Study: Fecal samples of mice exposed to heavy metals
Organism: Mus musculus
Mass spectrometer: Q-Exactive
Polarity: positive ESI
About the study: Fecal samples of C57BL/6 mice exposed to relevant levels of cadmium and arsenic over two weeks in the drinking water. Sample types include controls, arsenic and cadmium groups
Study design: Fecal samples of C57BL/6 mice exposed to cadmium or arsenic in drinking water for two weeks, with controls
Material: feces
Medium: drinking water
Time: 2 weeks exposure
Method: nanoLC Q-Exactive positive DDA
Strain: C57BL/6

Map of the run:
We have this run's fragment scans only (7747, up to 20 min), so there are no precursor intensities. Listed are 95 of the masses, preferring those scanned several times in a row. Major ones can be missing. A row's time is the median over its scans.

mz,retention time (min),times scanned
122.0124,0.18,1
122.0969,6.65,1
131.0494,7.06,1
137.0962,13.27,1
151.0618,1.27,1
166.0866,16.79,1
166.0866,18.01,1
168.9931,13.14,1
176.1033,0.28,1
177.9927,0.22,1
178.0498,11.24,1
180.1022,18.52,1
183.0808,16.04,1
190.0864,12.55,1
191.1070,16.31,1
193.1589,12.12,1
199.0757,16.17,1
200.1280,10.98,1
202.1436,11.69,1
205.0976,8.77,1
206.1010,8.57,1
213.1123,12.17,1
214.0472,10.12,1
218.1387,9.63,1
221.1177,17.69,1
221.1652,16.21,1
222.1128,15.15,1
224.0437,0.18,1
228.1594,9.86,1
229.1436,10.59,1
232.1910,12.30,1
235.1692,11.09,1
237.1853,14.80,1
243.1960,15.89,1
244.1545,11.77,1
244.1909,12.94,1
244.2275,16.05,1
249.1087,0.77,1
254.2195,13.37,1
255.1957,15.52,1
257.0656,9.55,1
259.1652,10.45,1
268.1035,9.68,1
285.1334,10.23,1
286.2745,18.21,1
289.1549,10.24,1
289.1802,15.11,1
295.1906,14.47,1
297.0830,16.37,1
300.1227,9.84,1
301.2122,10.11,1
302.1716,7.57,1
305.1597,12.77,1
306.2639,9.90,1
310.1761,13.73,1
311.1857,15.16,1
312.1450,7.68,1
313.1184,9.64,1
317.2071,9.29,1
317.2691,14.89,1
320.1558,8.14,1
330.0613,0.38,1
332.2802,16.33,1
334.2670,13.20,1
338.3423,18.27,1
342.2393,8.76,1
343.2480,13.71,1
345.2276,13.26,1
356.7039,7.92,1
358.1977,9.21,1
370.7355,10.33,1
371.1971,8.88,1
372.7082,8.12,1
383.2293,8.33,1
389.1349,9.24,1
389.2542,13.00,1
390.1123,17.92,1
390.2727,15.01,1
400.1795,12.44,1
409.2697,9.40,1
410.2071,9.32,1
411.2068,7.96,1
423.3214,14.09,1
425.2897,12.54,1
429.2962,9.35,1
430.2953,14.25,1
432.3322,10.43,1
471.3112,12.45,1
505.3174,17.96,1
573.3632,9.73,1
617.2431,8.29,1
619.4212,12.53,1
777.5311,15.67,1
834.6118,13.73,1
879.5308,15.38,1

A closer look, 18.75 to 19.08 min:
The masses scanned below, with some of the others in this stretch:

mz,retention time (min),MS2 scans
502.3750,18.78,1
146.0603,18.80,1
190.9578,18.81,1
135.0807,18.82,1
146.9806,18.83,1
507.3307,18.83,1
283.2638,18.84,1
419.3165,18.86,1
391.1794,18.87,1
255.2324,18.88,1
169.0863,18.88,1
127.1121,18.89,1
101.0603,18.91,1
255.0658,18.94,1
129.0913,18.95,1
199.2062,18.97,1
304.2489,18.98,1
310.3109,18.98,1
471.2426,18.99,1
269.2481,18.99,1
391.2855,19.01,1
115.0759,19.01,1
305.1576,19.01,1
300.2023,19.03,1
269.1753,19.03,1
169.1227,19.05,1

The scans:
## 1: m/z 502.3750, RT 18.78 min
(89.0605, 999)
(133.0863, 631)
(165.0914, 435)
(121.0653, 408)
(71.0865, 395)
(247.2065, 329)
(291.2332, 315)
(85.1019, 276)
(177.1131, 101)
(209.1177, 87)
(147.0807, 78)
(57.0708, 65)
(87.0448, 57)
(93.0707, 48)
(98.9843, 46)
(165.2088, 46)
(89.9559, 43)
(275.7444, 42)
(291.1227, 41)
[M+NH4]+ of C27H48O7; a weak lead is CCCCCCCCCc1ccc(OCCOCCOCCOCCOCCOCCO)cc1 or something close to it. Class: Phenol ethers.
Chance of each structure for C27H48O7 [M+NH4]+: 41% CCCCCCCCCc1ccc(OCCOCCOCCOCCOCCOCCO)cc1 | 15% CCCCCCC(C)(C)c1ccc(OCCOCCOCCOCCOCCOCCO)cc1 | 5% CCCCCCCCCc1ccccc1OCCOCCOCCOCCOCCOCCO | 39% something else
Fragment ions: 247.2065 C17H27O+ | 209.1177 C12H17O3+ | 165.0914 C10H13O2+ | 147.0807 C10H11O+ | 121.0653 C8H9O+ | 93.0707 C7H9+ | 87.0448 C4H7O2+ | 85.1019 C6H13+ | 71.0865 C5H11+ | 57.0708 C4H9+

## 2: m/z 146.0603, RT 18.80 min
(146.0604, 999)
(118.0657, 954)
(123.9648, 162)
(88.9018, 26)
Ion formula C9H8NO+; adduct and structure open.
Fragment ions: 146.0604 C9H8NO+ (precursor) | 118.0657 C8H8N+ (loss of CO)

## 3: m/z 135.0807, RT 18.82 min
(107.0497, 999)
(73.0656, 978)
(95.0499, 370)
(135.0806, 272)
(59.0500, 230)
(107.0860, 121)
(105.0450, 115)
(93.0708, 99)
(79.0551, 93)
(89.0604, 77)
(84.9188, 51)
Ion formula C9H11O+; adduct and structure open.
Fragment ions: 135.0806 C9H11O+ (precursor) | 107.0860 C8H11+ (loss of CO) | 107.0497 C7H7O+ (loss of C2H4) | 95.0499 C6H7O+ (loss of C3H4) | 93.0708 C7H9+ (loss of C2H2O) | 79.0551 C6H7+ (loss of C3H4O) | 59.0500 C3H7O+ (loss of C6H4)

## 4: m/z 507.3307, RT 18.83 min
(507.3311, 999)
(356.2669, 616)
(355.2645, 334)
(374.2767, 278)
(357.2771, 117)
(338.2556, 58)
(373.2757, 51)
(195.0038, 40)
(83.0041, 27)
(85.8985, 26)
Appears at about the same time as scan 1, and together they fit one molecule, C27H48O7, as [M+NH4]+ there and [M+Na]+ here. The ion is then C27H48NaO7+.

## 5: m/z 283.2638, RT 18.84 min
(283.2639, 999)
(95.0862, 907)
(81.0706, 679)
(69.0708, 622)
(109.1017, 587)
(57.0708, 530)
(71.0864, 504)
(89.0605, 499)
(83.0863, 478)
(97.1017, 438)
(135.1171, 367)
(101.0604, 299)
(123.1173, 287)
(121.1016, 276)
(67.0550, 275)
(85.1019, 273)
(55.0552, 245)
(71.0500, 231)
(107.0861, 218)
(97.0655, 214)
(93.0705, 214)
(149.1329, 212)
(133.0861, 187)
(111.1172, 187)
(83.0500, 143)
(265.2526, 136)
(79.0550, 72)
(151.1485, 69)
Ion formula C18H35O2+; adduct and structure open.
Fragment ions: 283.2639 C18H35O2+ (precursor) | 265.2526 C18H33O+ (loss of H2O) | 151.1485 C11H19+ (loss of C7H16O2) | 149.1329 C11H17+ | 135.1171 C10H15+ | 123.1173 C9H15+ (loss of C9H20O2) | 121.1016 C9H13+ | 111.1172 C8H15+ (loss of C10H20O2) | 109.1017 C8H13+ (loss of C10H22O2) | 107.0861 C8H11+ | 101.0604 C5H9O2+ (loss of C13H26) | 97.1017 C7H13+ (loss of C11H22O2) | 97.0655 C6H9O+ (loss of C12H26O) | 95.0862 C7H11+ (loss of C11H24O2) | 93.0705 C7H9+ | 85.1019 C6H13+ (loss of C12H22O2) | 83.0863 C6H11+ | 83.0500 C5H7O+ | 81.0706 C6H9+ | 79.0550 C6H7+ | 71.0864 C5H11+ | 71.0500 C4H7O+ | 69.0708 C5H9+ | 67.0550 C5H7+ | 57.0708 C4H9+ | 55.0552 C4H7+

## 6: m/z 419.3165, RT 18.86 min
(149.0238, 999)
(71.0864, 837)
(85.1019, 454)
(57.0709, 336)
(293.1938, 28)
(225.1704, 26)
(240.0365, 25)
Formula C26H42O4 ([M+H]+), rings plus double bonds: 6. No structure assigned.
Fragment ions: 149.0238 C8H5O3+ | 85.1019 C6H13+ | 71.0864 C5H11+ | 57.0709 C4H9+

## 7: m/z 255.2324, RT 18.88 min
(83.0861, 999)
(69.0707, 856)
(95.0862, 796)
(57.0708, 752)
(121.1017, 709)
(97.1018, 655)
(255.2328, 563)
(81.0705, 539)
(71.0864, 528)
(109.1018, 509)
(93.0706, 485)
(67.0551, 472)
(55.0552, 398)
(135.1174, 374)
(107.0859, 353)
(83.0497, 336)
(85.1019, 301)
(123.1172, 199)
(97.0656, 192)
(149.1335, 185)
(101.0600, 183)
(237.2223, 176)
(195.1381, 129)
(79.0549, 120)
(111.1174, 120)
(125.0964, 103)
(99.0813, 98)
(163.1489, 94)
Ion formula C16H31O2+; adduct and structure open. Class: Fatty Acyls.
Fragment ions: 255.2328 C16H31O2+ (precursor) | 237.2223 C16H29O+ (loss of H2O) | 135.1174 C10H15+ | 125.0964 C8H13O+ (loss of C8H18O) | 123.1172 C9H15+ (loss of C7H16O2) | 121.1017 C9H13+ | 111.1174 C8H15+ (loss of C8H16O2) | 109.1018 C8H13+ (loss of C8H18O2) | 107.0859 C8H11+ | 101.0600 C5H9O2+ (loss of C11H22) | 99.0813 C6H11O+ (loss of C10H20O) | 97.1018 C7H13+ (loss of C9H18O2) | 97.0656 C6H9O+ (loss of C10H22O) | 95.0862 C7H11+ (loss of C9H20O2) | 93.0706 C7H9+ | 85.1019 C6H13+ (loss of C10H18O2) | 83.0861 C6H11+ (loss of C10H20O2) | 83.0497 C5H7O+ (loss of C11H24O) | 81.0705 C6H9+ (loss of C10H22O2) | 79.0549 C6H7+ | 71.0864 C5H11+ (loss of C11H20O2) | 69.0707 C5H9+ (loss of C11H22O2) | 67.0551 C5H7+ (loss of C11H24O2) | 57.0708 C4H9+ (loss of C12H22O2) | 55.0552 C4H7+

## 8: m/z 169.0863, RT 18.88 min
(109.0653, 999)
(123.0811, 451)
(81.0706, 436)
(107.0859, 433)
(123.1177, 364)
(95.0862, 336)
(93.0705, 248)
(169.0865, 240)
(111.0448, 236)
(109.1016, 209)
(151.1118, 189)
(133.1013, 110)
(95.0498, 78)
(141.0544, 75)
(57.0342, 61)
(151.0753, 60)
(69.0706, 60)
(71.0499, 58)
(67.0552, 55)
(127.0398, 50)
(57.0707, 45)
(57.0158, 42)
Ion formula C9H13O3+; adduct and structure open.
Fragment ions: 169.0865 C9H13O3+ (precursor) | 151.0753 C9H11O2+ (loss of H2O) | 141.0544 C7H9O3+ (loss of C2H4) | 127.0398 C6H7O3+ (loss of C3H6) | 123.0811 C8H11O+ (loss of CH2O2) | 111.0448 C6H7O2+ (loss of C3H6O) | 109.0653 C7H9O+ (loss of C2H4O2) | 107.0859 C8H11+ (loss of CH2O3) | 95.0862 C7H11+ (loss of C2H2O3) | 95.0498 C6H7O+ (loss of C3H6O2) | 93.0705 C7H9+ (loss of C2H4O3) | 81.0706 C6H9+ (loss of C3H4O3) | 71.0499 C4H7O+ (loss of C5H6O2) | 69.0706 C5H9+ (loss of C4H4O3) | 67.0552 C5H7+ (loss of C4H6O3) | 57.0707 C4H9+ (loss of C5H4O3) | 57.0342 C3H5O+ (loss of C6H8O2)

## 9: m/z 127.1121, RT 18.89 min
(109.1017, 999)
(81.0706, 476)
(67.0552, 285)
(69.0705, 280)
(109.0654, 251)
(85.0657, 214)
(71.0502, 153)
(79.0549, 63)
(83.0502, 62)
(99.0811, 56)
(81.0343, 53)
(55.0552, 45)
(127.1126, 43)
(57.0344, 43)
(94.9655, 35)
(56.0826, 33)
Ion C8H15O+, likely [M+H]+ of C8H14O; structure open.
Fragment ions: 127.1126 C8H15O+ (precursor) | 109.1017 C8H13+ (loss of H2O) | 99.0811 C6H11O+ (loss of C2H4) | 85.0657 C5H9O+ (loss of C3H6) | 83.0502 C5H7O+ (loss of C3H8) | 81.0706 C6H9+ (loss of C2H6O) | 79.0549 C6H7+ | 71.0502 C4H7O+ (loss of C4H8) | 69.0705 C5H9+ (loss of C3H6O) | 67.0552 C5H7+ (loss of C3H8O) | 57.0344 C3H5O+ (loss of C5H10) | 55.0552 C4H7+ (loss of C4H8O)

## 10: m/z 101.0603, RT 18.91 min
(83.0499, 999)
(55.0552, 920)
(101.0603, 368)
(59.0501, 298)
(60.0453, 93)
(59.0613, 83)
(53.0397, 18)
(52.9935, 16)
Ion formula C5H9O2+; adduct and structure open. Class: Lactones.
Fragment ions: 101.0603 C5H9O2+ (precursor) | 83.0499 C5H7O+ (loss of H2O) | 59.0501 C3H7O+ (loss of C2H2O) | 55.0552 C4H7+ (loss of CH2O2)

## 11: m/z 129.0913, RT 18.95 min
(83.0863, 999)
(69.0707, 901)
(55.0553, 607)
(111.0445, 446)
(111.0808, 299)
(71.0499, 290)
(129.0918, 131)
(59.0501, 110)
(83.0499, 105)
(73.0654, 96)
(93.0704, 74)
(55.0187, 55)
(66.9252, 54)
Ion C7H13O2+, likely [M+H]+ of C7H12O2; structure open.
Fragment ions: 129.0918 C7H13O2+ (precursor) | 111.0808 C7H11O+ (loss of H2O) | 93.0704 C7H9+ (loss of 2 H2O) | 83.0863 C6H11+ (loss of CH2O2) | 83.0499 C5H7O+ (loss of C2H6O) | 73.0654 C4H9O+ (loss of C3H4O) | 71.0499 C4H7O+ (loss of C3H6O) | 69.0707 C5H9+ (loss of C2H4O2) | 59.0501 C3H7O+ (loss of C4H6O) | 55.0553 C4H7+ (loss of C3H6O2) | 55.0187 C3H3O+ (loss of C4H10O)

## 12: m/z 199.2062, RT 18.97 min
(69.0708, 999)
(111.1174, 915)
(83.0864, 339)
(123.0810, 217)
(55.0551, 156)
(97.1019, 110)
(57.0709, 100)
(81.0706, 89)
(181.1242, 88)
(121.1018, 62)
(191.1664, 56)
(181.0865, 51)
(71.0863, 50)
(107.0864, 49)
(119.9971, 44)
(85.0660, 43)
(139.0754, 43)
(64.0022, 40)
Ion C13H27O+, likely [M+H]+ of C13H26O; structure open.
Fragment ions: 111.1174 C8H15+ (loss of C5H12O) | 97.1019 C7H13+ (loss of C6H14O) | 85.0660 C5H9O+ (loss of C8H18) | 83.0864 C6H11+ (loss of C7H16O) | 81.0706 C6H9+ | 71.0863 C5H11+ (loss of C8H16O) | 69.0708 C5H9+ (loss of C8H18O) | 57.0709 C4H9+ (loss of C9H18O) | 55.0551 C4H7+ (loss of C9H20O)

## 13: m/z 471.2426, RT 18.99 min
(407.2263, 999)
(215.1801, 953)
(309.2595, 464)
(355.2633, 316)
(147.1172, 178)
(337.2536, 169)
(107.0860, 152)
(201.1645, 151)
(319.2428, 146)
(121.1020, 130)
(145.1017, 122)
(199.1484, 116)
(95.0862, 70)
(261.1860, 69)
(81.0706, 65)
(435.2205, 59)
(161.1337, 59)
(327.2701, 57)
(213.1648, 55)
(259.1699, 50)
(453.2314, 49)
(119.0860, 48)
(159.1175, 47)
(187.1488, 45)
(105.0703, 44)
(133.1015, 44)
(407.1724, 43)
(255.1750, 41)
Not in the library, but it fragments like 12-Ketolithocholic acid (CC(CCC(=O)O)C1CCC2C3CCC4CC(O)CCC4(C)C3CC(=O)C12C) offset by +79.9568 = +O3S. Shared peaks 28, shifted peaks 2. Formula C24H38O7S, [M+H]+. The scaffold is a hypothesis.
Fragment ions: 453.2314 C24H37O6S+ (loss of H2O) | 435.2205 C24H35O5S+ (loss of 2 H2O) | 407.2263 C23H35O4S+ (loss of CH2O2 + H2O) | 327.2701 C23H35O+ (loss of CH4O6S) | 309.2595 C23H33+ | 261.1860 C17H25O2+ | 259.1699 C17H23O2+ | 255.1750 C18H23O+ | 215.1801 C16H23+ | 213.1648 C16H21+ | 201.1645 C15H21+ | 199.1484 C15H19+ | 187.1488 C14H19+ | 161.1337 C12H17+ | 159.1175 C12H15+ | 147.1172 C11H15+ | 145.1017 C11H13+ | 133.1015 C10H13+ | 121.1020 C9H13+ | 119.0860 C9H11+ | 107.0860 C8H11+ | 105.0703 C8H9+ | 95.0862 C7H11+ | 81.0706 C6H9+

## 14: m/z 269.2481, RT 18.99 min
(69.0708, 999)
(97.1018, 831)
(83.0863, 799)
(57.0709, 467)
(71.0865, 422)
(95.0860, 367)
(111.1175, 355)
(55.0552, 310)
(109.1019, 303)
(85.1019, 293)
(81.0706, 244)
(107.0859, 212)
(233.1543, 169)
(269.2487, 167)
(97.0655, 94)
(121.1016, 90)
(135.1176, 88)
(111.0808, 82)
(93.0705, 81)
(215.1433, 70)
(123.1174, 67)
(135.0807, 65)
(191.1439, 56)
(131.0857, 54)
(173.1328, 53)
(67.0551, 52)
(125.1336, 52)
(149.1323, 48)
Ion formula C17H33O2+; adduct and structure open.
Fragment ions: 269.2487 C17H33O2+ (precursor) | 135.1176 C10H15+ | 125.1336 C9H17+ (loss of C8H16O2) | 123.1174 C9H15+ (loss of C8H18O2) | 121.1016 C9H13+ | 111.1175 C8H15+ (loss of C9H18O2) | 111.0808 C7H11O+ (loss of C10H22O) | 109.1019 C8H13+ (loss of C9H20O2) | 107.0859 C8H11+ | 97.1018 C7H13+ (loss of C10H20O2) | 97.0655 C6H9O+ (loss of C11H24O) | 95.0860 C7H11+ (loss of C10H22O2) | 93.0705 C7H9+ | 85.1019 C6H13+ (loss of C11H20O2) | 83.0863 C6H11+ (loss of C11H22O2) | 81.0706 C6H9+ (loss of C11H24O2) | 71.0865 C5H11+ (loss of C12H22O2) | 69.0708 C5H9+ | 67.0551 C5H7+ | 57.0709 C4H9+ | 55.0552 C4H7+

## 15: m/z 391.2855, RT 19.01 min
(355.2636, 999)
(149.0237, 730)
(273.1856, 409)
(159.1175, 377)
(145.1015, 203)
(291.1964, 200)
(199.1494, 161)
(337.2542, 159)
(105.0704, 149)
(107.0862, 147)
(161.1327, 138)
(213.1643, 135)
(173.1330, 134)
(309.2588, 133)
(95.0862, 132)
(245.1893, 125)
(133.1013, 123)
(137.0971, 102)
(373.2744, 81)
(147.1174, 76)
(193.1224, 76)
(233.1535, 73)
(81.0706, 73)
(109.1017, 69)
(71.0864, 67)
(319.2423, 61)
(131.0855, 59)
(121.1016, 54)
Ion formula C24H39O4+; adduct and structure open. Class: Steroids and steroid derivatives.
Fragment ions: 373.2744 C24H37O3+ (loss of H2O) | 355.2636 C24H35O2+ (loss of 2 H2O) | 337.2542 C24H33O+ (loss of 3 H2O) | 319.2423 C24H31+ | 309.2588 C23H33+ | 291.1964 C18H27O3+ (loss of C6H12O) | 273.1856 C18H25O2+ (loss of C6H14O2) | 233.1535 C15H21O2+ (loss of C9H18O2) | 213.1643 C16H21+ (loss of C8H18O4) | 199.1494 C15H19+ (loss of C9H20O4) | 193.1224 C12H17O2+ (loss of C12H22O2) | 173.1330 C13H17+ | 161.1327 C12H17+ | 159.1175 C12H15+ | 149.0237 C8H5O3+ | 147.1174 C11H15+ | 145.1015 C11H13+ | 137.0971 C9H13O+ | 133.1013 C10H13+ | 131.0855 C10H11+ | 121.1016 C9H13+ | 109.1017 C8H13+ | 107.0862 C8H11+ | 105.0704 C8H9+ | 95.0862 C7H11+ | 81.0706 C6H9+ | 71.0864 C5H11+

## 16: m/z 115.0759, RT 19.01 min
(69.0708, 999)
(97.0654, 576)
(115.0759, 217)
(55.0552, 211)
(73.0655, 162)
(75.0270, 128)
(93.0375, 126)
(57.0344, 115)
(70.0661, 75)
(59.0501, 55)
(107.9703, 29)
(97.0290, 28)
Ion C6H11O2+, likely [M+H]+ of C6H10O2; structure open.
Chance of each structure for C6H10O2 [M+H]+: 7% hex-4-enoic acid, CC=CCCC(=O)O | 5% 4-methyl-4-pentenoic acid, C=C(C)CCC(=O)O | 5% Hexane-2,5-dione, CC(=O)CCC(C)=O | 83% something else
Fragment ions: 115.0759 C6H11O2+ (precursor) | 97.0654 C6H9O+ (loss of H2O) | 73.0655 C4H9O+ (loss of C2H2O) | 69.0708 C5H9+ (loss of CH2O2) | 59.0501 C3H7O+ (loss of C3H4O) | 57.0344 C3H5O+ (loss of C3H6O) | 55.0552 C4H7+ (loss of C2H4O2)

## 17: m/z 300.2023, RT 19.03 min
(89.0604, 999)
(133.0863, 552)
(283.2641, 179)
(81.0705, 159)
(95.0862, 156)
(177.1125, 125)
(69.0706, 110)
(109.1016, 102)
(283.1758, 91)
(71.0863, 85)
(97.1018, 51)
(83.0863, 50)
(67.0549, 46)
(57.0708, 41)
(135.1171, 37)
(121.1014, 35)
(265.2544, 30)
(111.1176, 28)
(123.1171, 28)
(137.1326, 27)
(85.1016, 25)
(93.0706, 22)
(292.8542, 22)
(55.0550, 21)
C12H26O7, seen as [M+NH4]+; assigned to Hexaethylene glycol, OCCOCCOCCOCCOCCOCCO. Class: Organooxygen compounds.
Chance of each structure for C12H26O7 [M+NH4]+: 90% Hexaethylene glycol, OCCOCCOCCOCCOCCOCCO | 10% something else
Fragment ions: 283.1758 C12H27O7+ (loss of NH3) | 133.0863 C6H13O3+ | 109.1016 C8H13+ | 97.1018 C7H13+ | 95.0862 C7H11+ | 89.0604 C4H9O2+ | 83.0863 C6H11+ | 81.0705 C6H9+ | 71.0863 C5H11+ | 69.0706 C5H9+ | 67.0549 C5H7+ | 57.0708 C4H9+

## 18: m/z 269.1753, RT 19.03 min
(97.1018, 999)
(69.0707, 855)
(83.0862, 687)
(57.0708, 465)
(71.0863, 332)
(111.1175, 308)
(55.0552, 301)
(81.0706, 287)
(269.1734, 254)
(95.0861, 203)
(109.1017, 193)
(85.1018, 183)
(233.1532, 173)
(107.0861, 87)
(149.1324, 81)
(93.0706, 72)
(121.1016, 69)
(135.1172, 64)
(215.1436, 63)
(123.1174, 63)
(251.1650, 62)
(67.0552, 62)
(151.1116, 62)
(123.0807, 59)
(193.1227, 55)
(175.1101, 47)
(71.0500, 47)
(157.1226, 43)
Ion formula C15H25O4+; adduct and structure open.
Fragment ions: 269.1734 C15H25O4+ (precursor) | 251.1650 C15H23O3+ (loss of H2O) | 215.1436 C15H19O+ (loss of 3 H2O) | 193.1227 C12H17O2+ (loss of C3H8O2) | 157.1226 C9H17O2+ (loss of C6H8O2) | 151.1116 C10H15O+ (loss of C5H10O3) | 149.1324 C11H17+ (loss of C4H8O4) | 135.1172 C10H15+ (loss of C5H10O4) | 123.1174 C9H15+ (loss of C6H10O4) | 123.0807 C8H11O+ (loss of C7H14O3) | 121.1016 C9H13+ (loss of C6H12O4) | 111.1175 C8H15+ (loss of C7H10O4) | 109.1017 C8H13+ (loss of C7H12O4) | 107.0861 C8H11+ (loss of C7H14O4) | 97.1018 C7H13+ (loss of C8H12O4) | 95.0861 C7H11+ (loss of C8H14O4) | 93.0706 C7H9+ (loss of C8H16O4) | 85.1018 C6H13+ (loss of C9H12O4) | 83.0862 C6H11+ (loss of C9H14O4) | 81.0706 C6H9+ (loss of C9H16O4) | 71.0863 C5H11+ (loss of C10H14O4) | 71.0500 C4H7O+ (loss of C11H18O3) | 69.0707 C5H9+ | 67.0552 C5H7+ | 57.0708 C4H9+ | 55.0552 C4H7+

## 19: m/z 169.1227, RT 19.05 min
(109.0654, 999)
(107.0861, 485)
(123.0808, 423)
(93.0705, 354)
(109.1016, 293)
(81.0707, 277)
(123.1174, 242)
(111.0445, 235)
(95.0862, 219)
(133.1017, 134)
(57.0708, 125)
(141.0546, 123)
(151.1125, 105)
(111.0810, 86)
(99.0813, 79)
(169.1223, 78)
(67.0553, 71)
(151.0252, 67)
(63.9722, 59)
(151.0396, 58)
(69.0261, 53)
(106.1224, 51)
Ion formula C10H17O2+; adduct and structure open.
Fragment ions: 169.1223 C10H17O2+ (precursor) | 151.1125 C10H15O+ (loss of H2O) | 133.1017 C10H13+ (loss of 2 H2O) | 123.1174 C9H15+ (loss of CH2O2) | 123.0808 C8H11O+ (loss of C2H6O) | 111.0810 C7H11O+ (loss of C3H6O) | 111.0445 C6H7O2+ (loss of C4H10) | 109.1016 C8H13+ (loss of C2H4O2) | 109.0654 C7H9O+ (loss of C3H8O) | 107.0861 C8H11+ (loss of C2H6O2) | 99.0813 C6H11O+ (loss of C4H6O) | 95.0862 C7H11+ (loss of C3H6O2) | 93.0705 C7H9+ (loss of C3H8O2) | 81.0707 C6H9+ (loss of C4H8O2) | 67.0553 C5H7+ (loss of C5H10O2) | 57.0708 C4H9+ (loss of C6H8O2)

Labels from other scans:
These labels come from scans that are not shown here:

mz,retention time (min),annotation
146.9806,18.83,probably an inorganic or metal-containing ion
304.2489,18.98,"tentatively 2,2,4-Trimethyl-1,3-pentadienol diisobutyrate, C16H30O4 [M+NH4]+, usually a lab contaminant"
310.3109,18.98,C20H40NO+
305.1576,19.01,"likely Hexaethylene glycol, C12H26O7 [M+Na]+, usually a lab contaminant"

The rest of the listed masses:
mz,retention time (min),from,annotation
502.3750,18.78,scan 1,"tentatively CCCCCCCCCc1ccc(OCCOCCOCCOCCOCCOCCO)cc1 or an isomer, C27H48O7 [M+NH4]+, usually a lab contaminant"
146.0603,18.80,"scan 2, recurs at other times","C9H8NO+ (perhaps background, or a peak's tail)"
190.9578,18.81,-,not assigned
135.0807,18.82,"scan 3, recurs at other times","C9H11O+ (perhaps background, or a peak's tail)"
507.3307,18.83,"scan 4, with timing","probably [M+Na]+ of the molecule that gives 502.3750 (tentatively CCCCCCCCCc1ccc(OCCOCCOCCOCCOCCOCCO)cc1 or an isomer), usually a lab contaminant"
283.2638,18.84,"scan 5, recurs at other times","C18H35O2+ (perhaps background, or a peak's tail)"
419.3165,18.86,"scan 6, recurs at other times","probably C26H42O4 [M+H]+ (perhaps background, or a peak's tail)"
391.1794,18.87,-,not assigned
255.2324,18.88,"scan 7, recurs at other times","C16H31O2+ (perhaps background, or a peak's tail)"
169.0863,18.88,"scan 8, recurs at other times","C9H13O3+ (perhaps background, or a peak's tail)"
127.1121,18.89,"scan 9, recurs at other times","probably C8H14O [M+H]+ (perhaps background, or a peak's tail)"
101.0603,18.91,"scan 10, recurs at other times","C5H9O2+ (perhaps background, or a peak's tail)"
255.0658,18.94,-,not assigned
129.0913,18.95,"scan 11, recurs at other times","probably C7H12O2 [M+H]+ (perhaps background, or a peak's tail)"
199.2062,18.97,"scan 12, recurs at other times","probably C13H26O [M+H]+ (perhaps background, or a peak's tail)"
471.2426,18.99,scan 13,probably C24H38O7S [M+H]+
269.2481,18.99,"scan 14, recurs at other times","C17H33O2+ (perhaps background, or a peak's tail)"
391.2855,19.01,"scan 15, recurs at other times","C24H39O4+ (perhaps background, or a peak's tail)"
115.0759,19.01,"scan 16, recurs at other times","probably C6H10O2 [M+H]+ (perhaps background, or a peak's tail)"
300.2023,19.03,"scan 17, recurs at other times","Hexaethylene glycol, C12H26O7 [M+NH4]+, usually a lab contaminant (perhaps background, or a peak's tail)"
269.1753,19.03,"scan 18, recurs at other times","C15H25O4+ (perhaps background, or a peak's tail)"
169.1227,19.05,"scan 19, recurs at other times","C10H17O2+ (perhaps background, or a peak's tail)"

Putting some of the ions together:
- At 18.78 min, 2 masses probably come from one molecule, tentatively CCCCCCCCCc1ccc(OCCOCCOCCOCCOCCOCCO)cc1 or an isomer (C27H48O7), usually a lab contaminant: 502.3750 [M+NH4]+ and 507.3307 [M+Na]+.